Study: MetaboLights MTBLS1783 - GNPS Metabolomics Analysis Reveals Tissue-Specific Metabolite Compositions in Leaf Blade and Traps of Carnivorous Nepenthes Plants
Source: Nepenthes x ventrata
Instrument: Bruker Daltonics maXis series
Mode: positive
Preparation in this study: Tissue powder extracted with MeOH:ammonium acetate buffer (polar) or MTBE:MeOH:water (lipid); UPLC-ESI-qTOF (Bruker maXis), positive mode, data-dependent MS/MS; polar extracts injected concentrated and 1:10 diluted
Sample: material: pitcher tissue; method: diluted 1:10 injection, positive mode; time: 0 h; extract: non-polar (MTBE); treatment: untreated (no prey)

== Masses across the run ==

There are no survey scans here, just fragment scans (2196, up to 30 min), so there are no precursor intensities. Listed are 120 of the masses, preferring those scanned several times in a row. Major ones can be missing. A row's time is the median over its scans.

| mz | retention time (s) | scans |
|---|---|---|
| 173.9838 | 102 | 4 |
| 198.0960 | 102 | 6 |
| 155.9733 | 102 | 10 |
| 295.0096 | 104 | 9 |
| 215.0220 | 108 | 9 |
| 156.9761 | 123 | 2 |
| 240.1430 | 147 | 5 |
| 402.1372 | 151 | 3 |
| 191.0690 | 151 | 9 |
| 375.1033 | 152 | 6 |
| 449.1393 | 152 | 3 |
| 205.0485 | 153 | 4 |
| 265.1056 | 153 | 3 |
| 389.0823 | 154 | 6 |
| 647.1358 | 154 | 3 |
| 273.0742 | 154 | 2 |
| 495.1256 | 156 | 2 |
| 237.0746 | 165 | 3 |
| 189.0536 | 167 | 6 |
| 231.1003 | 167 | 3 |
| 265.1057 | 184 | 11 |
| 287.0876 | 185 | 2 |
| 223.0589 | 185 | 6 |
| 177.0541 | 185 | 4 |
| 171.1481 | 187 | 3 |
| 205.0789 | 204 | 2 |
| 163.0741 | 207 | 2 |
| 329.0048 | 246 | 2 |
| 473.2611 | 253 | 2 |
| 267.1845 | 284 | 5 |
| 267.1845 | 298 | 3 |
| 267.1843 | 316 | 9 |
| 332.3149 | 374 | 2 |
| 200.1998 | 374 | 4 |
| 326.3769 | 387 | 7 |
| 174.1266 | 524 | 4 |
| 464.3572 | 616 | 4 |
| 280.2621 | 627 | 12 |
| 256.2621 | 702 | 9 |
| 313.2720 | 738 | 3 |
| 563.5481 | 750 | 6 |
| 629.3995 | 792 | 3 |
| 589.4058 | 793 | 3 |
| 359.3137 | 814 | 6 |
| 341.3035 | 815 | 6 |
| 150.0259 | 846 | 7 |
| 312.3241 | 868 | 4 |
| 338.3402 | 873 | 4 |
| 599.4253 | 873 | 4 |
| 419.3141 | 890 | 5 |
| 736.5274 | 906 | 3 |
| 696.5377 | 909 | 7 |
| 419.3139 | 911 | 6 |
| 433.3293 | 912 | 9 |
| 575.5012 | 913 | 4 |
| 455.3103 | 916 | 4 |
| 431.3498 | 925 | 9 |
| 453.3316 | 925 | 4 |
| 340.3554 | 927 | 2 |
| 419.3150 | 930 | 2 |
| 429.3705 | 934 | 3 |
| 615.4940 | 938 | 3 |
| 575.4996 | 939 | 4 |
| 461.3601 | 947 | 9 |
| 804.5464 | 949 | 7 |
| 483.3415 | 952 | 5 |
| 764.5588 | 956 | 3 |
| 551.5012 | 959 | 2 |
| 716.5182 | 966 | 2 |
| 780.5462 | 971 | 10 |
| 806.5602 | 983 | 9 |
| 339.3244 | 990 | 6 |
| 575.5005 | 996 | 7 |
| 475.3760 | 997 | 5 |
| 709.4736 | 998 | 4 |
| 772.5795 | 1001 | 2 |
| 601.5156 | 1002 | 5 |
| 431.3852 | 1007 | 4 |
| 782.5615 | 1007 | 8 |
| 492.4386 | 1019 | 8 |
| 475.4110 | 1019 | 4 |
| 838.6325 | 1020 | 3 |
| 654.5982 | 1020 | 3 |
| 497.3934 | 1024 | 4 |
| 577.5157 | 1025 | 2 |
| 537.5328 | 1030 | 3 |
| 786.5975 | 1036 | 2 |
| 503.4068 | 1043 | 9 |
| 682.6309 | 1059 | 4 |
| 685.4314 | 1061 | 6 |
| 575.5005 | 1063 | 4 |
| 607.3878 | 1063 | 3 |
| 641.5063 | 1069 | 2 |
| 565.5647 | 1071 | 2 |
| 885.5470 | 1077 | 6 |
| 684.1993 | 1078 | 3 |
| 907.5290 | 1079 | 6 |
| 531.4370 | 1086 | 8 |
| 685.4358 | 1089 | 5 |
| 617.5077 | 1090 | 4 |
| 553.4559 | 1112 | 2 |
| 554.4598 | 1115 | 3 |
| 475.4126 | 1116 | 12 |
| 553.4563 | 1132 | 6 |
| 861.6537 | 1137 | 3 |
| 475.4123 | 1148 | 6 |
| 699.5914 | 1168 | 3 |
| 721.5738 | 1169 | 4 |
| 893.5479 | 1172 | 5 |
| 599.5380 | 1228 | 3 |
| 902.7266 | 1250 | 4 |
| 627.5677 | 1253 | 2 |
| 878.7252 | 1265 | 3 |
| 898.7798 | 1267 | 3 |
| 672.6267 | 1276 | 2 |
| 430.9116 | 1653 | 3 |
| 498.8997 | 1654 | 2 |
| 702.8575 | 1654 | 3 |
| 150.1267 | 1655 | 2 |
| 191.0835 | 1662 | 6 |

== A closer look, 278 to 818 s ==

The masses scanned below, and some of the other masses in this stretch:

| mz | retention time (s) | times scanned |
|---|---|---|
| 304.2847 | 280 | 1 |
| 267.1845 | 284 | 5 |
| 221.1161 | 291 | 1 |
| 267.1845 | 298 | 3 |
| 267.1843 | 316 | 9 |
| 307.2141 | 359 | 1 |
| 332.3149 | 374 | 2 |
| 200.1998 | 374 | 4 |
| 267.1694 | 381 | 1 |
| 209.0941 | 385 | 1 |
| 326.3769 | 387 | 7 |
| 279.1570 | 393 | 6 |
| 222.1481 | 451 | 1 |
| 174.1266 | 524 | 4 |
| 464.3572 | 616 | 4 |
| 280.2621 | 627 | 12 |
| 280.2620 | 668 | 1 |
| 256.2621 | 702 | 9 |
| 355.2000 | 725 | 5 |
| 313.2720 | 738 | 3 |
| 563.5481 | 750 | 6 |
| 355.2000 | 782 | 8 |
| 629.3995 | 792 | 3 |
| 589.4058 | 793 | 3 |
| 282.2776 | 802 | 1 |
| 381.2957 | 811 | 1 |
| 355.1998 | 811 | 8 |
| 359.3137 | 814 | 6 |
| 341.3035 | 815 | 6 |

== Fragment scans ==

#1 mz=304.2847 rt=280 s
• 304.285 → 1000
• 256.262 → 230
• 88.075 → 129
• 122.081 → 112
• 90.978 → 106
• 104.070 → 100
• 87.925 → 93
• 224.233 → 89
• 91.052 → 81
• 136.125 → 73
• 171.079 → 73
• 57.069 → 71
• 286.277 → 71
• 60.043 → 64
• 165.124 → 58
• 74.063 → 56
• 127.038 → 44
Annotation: Small ions: 122.081 C4H12NO3+, 104.070 C4H10NO2+, 88.075 C4H10NO+, 57.069 C4H9+. No formula scored well. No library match.

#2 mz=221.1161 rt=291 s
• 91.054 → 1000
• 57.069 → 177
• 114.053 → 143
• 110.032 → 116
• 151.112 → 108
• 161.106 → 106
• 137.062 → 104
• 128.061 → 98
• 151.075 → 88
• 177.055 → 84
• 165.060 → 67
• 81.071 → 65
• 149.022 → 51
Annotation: C13H17O3+; most likely C13H16O3 as [M+H]+. No structure assigned. Confidence 0.86.
Annotated peaks:
m/z 177.055 C10H9O3+
m/z 151.112 C10H15O+
m/z 151.075 C9H11O2+
m/z 149.022 C8H5O3+
m/z 91.054 C7H7+
m/z 81.071 C6H9+
m/z 57.069 C4H9+

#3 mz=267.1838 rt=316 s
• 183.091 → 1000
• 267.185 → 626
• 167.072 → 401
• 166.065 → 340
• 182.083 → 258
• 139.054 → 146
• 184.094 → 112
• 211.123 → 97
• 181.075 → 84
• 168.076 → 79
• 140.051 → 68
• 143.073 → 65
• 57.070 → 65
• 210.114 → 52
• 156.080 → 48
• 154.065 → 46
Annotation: C18H23N2+; most likely C18H22N2 as [M+H]+. No structure assigned. Confidence 0.94.
Annotated peaks:
m/z 267.185 precursor
m/z 211.123 C14H15N2+
m/z 183.091 C12H11N2+
m/z 182.083 C12H10N2+•
m/z 181.075 C12H9N2+
m/z 167.072 C12H9N+•
m/z 166.065 C12H8N+
m/z 156.080 C11H10N+
m/z 154.065 C11H8N+
m/z 139.054 C11H7+
m/z 57.070 C4H9+

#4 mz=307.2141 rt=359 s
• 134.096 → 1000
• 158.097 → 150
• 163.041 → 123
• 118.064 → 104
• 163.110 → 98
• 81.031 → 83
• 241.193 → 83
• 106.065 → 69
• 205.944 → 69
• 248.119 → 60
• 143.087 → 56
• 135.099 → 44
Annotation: Small ions: 134.096 C9H12N+, 118.064 C8H8N+, 106.065 C7H8N+. Candidate ion formulas, none certain: C21H27N2+, score 0.33. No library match.

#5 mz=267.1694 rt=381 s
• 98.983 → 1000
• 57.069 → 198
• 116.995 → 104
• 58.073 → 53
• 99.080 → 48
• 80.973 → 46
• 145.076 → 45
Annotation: C12H28O4P+; most likely C12H27O4P as [M+H]+. No structure assigned. Confidence 0.96. Class: Organic phosphoric acids and derivatives.
Annotated peaks:
m/z 99.080 C6H11O+
m/z 98.983 H4O4P+
m/z 80.973 H2O3P+
m/z 57.069 C4H9+
Ranked candidates for C12H27O4P [M+H]+:
Tributyl phosphate, CCCCOP(=O)(OCCCC)OCCCC (24%)
Triisobutyl phosphate, CC(C)COP(=O)(OCC(C)C)OCC(C)C (6%)
none of these (70%)

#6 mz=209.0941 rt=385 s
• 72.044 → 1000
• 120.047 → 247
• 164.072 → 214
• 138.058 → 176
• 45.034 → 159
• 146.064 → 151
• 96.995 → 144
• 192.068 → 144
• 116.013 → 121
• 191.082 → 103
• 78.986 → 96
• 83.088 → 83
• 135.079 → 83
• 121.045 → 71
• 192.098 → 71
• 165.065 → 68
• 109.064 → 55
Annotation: C7H17N2O3S+; most likely C7H16N2O3S as [M+H]+. No structure assigned. Confidence 0.91.
Annotated peaks:
m/z 192.068 C7H14NO3S+
m/z 146.064 C6H12NOS+
m/z 138.058 C4H12NO2S+
m/z 120.047 C4H10NOS+
m/z 109.064 C7H9O+
m/z 96.995 CH5O3S+
m/z 72.044 C3H6NO+
m/z 45.034 C2H5O+

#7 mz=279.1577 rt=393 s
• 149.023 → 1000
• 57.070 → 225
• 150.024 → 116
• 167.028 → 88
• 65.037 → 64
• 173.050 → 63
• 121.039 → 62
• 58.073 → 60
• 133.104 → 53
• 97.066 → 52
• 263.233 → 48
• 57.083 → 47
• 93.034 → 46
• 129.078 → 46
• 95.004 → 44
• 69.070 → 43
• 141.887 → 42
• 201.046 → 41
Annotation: C16H23O4+; most likely C16H22O4 as [M+H]+. No structure assigned. Confidence 0.97.
Annotated peaks:
m/z 149.023 C8H5O3+
m/z 93.034 C6H5O+
m/z 69.070 C5H9+
m/z 57.070 C4H9+
Ranked candidates for C16H22O4 [M+H]+:
Dibutyl phthalate, CCCCOC(=O)c1ccccc1C(=O)OCCCC (22%)
Diisobutyl phthalate, CC(C)COC(=O)c1ccccc1C(=O)OCC(C)C (7%)
Butyl isobutyl phthalate, CCCCOC(=O)c1ccccc1C(=O)OCC(C)C (4%)
none of these (67%)

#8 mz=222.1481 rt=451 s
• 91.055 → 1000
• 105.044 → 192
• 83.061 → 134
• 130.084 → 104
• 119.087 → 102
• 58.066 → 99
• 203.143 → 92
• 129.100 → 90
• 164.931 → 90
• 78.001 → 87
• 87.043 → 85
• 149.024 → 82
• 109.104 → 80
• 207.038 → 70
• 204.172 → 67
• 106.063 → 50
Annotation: Composition C13H20NO2+; not identified further. Confidence 0.95.
Annotated peaks:
m/z 91.055 C7H7+

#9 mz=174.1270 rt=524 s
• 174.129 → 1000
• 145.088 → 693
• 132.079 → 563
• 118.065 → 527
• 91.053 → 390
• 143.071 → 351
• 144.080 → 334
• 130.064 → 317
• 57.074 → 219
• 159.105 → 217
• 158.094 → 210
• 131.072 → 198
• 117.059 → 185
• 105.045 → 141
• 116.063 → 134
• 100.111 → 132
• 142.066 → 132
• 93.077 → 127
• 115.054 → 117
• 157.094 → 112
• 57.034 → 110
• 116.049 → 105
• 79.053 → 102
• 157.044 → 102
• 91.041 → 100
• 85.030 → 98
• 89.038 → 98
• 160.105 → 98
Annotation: Losses from the precursor: C4H8 to 118.065, C3H9N to 115.054. Small ions: 144.080 C10H10N+, 130.064 C9H8N+, 118.065 C8H8N+, 116.049 C8H6N+, 115.054 C9H7+, 91.053 C7H7+. No formula scored well. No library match.

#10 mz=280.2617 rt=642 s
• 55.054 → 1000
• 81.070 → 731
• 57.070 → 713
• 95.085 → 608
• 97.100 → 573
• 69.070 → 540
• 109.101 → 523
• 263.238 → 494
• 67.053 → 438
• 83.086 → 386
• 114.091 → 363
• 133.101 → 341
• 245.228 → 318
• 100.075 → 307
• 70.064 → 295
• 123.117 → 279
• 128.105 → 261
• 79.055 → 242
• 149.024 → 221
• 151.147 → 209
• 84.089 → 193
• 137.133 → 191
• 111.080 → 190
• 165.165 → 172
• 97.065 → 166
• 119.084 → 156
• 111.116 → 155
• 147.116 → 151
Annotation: Composition C18H34NO+; not identified further. Confidence 1.00.
Annotated peaks:
m/z 263.238 C18H31O+
m/z 151.147 C11H19+
m/z 147.116 C11H15+
m/z 137.133 C10H17+
m/z 133.101 C10H13+
m/z 123.117 C9H15+
m/z 114.091 C6H12NO+
m/z 111.080 C7H11O+
m/z 109.101 C8H13+
m/z 100.075 C5H10NO+
m/z 97.100 C7H13+
m/z 97.065 C6H9O+
m/z 95.085 C7H11+
m/z 83.086 C6H11+
m/z 81.070 C6H9+
m/z 70.064 C4H8N+
m/z 69.070 C5H9+
m/z 67.053 C5H7+
m/z 57.070 C4H9+
m/z 55.054 C4H7+

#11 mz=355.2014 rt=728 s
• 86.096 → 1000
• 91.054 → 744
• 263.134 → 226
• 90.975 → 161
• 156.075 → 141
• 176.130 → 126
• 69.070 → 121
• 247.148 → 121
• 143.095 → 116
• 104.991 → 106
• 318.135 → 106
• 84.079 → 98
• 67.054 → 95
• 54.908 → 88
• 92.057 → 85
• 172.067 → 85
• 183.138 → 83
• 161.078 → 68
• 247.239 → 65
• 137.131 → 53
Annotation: Best ion formula, uncertain: C21H27N2O3+. A better scan would help confirm this. Confidence 0.88.
Annotated peaks:
m/z 247.148 C19H19+
m/z 183.138 C11H19O2+
m/z 176.130 C11H16N2+•
m/z 91.054 C7H7+
m/z 86.096 C5H12N+
m/z 69.070 C5H9+
m/z 67.054 C5H7+

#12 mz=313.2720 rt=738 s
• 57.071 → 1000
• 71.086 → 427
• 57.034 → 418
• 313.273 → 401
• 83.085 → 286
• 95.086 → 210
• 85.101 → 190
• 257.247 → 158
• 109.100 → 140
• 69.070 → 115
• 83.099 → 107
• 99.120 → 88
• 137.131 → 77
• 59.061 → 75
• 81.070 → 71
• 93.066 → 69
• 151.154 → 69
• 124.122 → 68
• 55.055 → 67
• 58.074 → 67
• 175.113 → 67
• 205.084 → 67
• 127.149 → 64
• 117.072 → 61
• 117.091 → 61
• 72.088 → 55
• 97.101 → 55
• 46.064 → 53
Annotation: Composition C19H37O3+; not identified further. Confidence 1.00.
Annotated peaks:
m/z 313.273 precursor
m/z 257.247 C16H33O2+
m/z 117.091 C6H13O2+
m/z 97.101 C7H13+
m/z 95.086 C7H11+
m/z 85.101 C6H13+
m/z 83.085 C6H11+
m/z 81.070 C6H9+
m/z 71.086 C5H11+
m/z 69.070 C5H9+
m/z 57.071 C4H9+
m/z 57.034 C3H5O+
m/z 55.055 C4H7+

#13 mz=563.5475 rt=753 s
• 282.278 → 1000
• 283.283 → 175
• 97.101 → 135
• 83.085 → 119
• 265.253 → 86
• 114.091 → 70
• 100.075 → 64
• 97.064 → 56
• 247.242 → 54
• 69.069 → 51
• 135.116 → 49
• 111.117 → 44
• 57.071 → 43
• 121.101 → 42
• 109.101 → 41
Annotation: Composition C36H71N2O2+; not identified further. Confidence 1.00. Class: Fatty Acyls.
Annotated peaks:
m/z 282.278 C18H36NO+
m/z 265.253 C18H33O+
m/z 247.242 C18H31+
m/z 135.116 C10H15+
m/z 121.101 C9H13+
m/z 114.091 C6H12NO+
m/z 111.117 C8H15+
m/z 109.101 C8H13+
m/z 100.075 C5H10NO+
m/z 97.101 C7H13+
m/z 97.064 C6H9O+
m/z 83.085 C6H11+
m/z 69.069 C5H9+
m/z 57.071 C4H9+

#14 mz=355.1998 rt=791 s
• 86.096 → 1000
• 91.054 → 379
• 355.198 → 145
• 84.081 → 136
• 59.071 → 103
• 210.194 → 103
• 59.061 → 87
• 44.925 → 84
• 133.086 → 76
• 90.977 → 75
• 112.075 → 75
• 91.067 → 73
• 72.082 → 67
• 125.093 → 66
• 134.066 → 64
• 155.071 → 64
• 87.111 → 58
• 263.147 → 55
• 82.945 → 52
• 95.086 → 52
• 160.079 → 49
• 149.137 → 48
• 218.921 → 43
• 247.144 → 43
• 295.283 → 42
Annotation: Composition C21H27N2O3+; not identified further. Confidence 0.97.
Annotated peaks:
m/z 355.198 precursor
m/z 247.144 C14H19N2O2+
m/z 155.071 C8H11O3+
m/z 112.075 C6H10NO+
m/z 95.086 C7H11+
m/z 91.054 C7H7+
m/z 86.096 C5H12N+
m/z 84.081 C5H10N+
m/z 72.082 C4H10N+

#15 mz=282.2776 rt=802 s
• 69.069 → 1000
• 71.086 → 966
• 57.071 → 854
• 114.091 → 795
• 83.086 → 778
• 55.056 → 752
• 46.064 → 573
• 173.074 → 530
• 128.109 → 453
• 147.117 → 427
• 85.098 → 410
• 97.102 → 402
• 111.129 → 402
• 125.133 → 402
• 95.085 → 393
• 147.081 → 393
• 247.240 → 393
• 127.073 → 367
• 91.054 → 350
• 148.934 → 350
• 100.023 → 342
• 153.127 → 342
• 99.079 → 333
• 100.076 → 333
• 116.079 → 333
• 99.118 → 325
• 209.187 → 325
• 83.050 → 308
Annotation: Composition C18H36NO+; not identified further. Confidence 0.99.
Annotated peaks:
m/z 153.127 C10H17O+
m/z 147.117 C11H15+
m/z 125.133 C9H17+
m/z 114.091 C6H12NO+
m/z 100.076 C5H10NO+
m/z 99.118 C7H15+
m/z 97.102 C7H13+
m/z 95.085 C7H11+
m/z 91.054 C7H7+
m/z 83.086 C6H11+
m/z 83.050 C5H7O+
m/z 71.086 C5H11+
m/z 69.069 C5H9+
m/z 57.071 C4H9+
m/z 46.064 C2H8N+

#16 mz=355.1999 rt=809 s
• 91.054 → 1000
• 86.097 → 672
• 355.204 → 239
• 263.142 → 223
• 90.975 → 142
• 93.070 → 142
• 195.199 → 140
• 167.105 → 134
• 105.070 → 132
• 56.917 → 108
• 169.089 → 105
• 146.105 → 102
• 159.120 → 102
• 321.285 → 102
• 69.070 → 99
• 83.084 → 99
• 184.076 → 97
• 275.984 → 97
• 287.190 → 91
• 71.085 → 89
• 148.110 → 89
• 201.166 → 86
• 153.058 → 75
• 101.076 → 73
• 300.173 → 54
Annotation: Composition C21H27N2O3+; not identified further. Confidence 0.90.
Annotated peaks:
m/z 355.204 precursor
m/z 263.142 C19H19O+
m/z 184.076 C12H10NO+
m/z 169.089 C12H11N+•
m/z 105.070 C8H9+
m/z 93.070 C7H9+
m/z 91.054 C7H7+
m/z 86.097 C5H12N+
m/z 71.085 C5H11+
m/z 69.070 C5H9+

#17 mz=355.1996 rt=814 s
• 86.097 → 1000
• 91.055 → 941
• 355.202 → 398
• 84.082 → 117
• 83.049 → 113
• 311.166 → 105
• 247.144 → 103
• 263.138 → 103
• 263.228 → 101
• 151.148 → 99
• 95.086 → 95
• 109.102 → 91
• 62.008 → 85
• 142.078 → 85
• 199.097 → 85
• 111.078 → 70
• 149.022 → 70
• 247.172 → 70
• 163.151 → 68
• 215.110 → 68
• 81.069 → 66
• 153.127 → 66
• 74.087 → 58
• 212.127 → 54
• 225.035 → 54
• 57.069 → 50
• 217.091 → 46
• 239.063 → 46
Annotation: Composition C21H27N2O3+; not identified further. Confidence 0.94.
Annotated peaks:
m/z 355.202 precursor
m/z 263.138 C14H19N2O3+
m/z 247.144 C14H19N2O2+
m/z 212.127 C11H18NO3+
m/z 153.127 C10H17O+
m/z 151.148 C11H19+
m/z 109.102 C8H13+
m/z 86.097 C5H12N+
m/z 83.049 C5H7O+
m/z 81.069 C6H9+

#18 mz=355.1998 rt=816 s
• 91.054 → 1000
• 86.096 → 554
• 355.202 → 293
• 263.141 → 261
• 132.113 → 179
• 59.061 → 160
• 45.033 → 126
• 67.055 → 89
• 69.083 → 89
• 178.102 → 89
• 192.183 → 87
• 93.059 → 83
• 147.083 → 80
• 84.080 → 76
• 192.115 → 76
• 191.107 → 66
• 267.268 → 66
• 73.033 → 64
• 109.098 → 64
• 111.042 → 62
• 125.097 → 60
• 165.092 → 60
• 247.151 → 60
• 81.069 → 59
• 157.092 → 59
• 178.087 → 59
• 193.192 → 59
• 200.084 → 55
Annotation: Composition C21H27N2O3+; not identified further. Confidence 0.99.
Annotated peaks:
m/z 355.202 precursor
m/z 263.141 C19H19O+
m/z 191.107 C12H15O2+
m/z 178.087 C10H12NO2+
m/z 125.097 C8H13O+
m/z 91.054 C7H7+
m/z 86.096 C5H12N+
m/z 84.080 C5H10N+
m/z 67.055 C5H7+
m/z 45.033 C2H5O+

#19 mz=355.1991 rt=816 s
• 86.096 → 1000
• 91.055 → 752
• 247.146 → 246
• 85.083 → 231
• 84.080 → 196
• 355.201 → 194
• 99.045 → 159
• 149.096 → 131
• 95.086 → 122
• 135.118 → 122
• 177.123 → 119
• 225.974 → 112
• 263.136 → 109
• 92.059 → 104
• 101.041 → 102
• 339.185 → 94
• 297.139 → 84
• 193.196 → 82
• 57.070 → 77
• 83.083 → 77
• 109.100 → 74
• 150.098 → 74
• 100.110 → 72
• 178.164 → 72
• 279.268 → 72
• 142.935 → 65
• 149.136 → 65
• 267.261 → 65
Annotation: Best ion formula, uncertain: C21H27N2O3+. Confidence 0.83.
Annotated peaks:
m/z 355.201 precursor
m/z 177.123 C7H17N2O3+
m/z 149.096 C10H13O+
m/z 135.118 C10H15+
m/z 99.045 C5H7O2+
m/z 95.086 C7H11+
m/z 91.055 C7H7+
m/z 86.096 C5H12N+
m/z 84.080 C5H10N+
m/z 57.070 C4H9+

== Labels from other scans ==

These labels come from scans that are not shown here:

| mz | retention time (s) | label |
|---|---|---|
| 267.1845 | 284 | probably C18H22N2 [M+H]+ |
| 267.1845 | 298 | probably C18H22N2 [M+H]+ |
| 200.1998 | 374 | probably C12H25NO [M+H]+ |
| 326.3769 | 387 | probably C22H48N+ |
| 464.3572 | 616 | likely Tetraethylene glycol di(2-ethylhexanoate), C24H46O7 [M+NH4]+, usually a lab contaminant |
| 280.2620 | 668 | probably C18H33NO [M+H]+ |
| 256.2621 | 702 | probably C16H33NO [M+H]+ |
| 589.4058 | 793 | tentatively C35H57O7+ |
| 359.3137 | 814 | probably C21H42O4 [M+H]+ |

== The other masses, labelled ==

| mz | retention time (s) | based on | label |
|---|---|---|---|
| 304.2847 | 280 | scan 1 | unassigned |
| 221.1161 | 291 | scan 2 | probably C13H16O3 [M+H]+ |
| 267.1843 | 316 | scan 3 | probably C18H22N2 [M+H]+ |
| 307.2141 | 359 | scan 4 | unassigned |
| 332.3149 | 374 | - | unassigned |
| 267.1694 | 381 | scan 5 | probably C12H27O4P [M+H]+ |
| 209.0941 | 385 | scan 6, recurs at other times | probably C7H16N2O3S [M+H]+ (perhaps background, or a peak's tail) |
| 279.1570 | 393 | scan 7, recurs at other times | probably C16H22O4 [M+H]+ (perhaps background, or a peak's tail) |
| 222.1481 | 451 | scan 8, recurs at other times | C13H20NO2+ (perhaps background, or a peak's tail) |
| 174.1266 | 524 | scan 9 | unassigned |
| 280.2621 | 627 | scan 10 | C18H34NO+ |
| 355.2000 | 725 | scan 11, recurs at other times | tentatively C21H27N2O3+ (perhaps background, or a peak's tail) |
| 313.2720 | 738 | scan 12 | C19H37O3+ |
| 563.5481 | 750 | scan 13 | C36H71N2O2+ |
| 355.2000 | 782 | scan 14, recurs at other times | C21H27N2O3+ (perhaps background, or a peak's tail) |
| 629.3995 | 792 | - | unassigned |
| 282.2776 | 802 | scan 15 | C18H36NO+ |
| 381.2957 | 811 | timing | probably [M+Na]+ of the molecule that gives 359.3137 (C21H42O4) |
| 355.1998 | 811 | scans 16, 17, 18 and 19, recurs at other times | C21H27N2O3+ (perhaps background, or a peak's tail) |
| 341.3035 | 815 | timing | probably [M+H-H2O]+ of the molecule that gives 359.3137 (C21H42O4) |

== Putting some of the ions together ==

- At 814 s, 3 masses probably come from one molecule, C21H42O4: 359.3137 [M+H]+, 381.2957 [M+Na]+ and 341.3035 [M+H-H2O]+.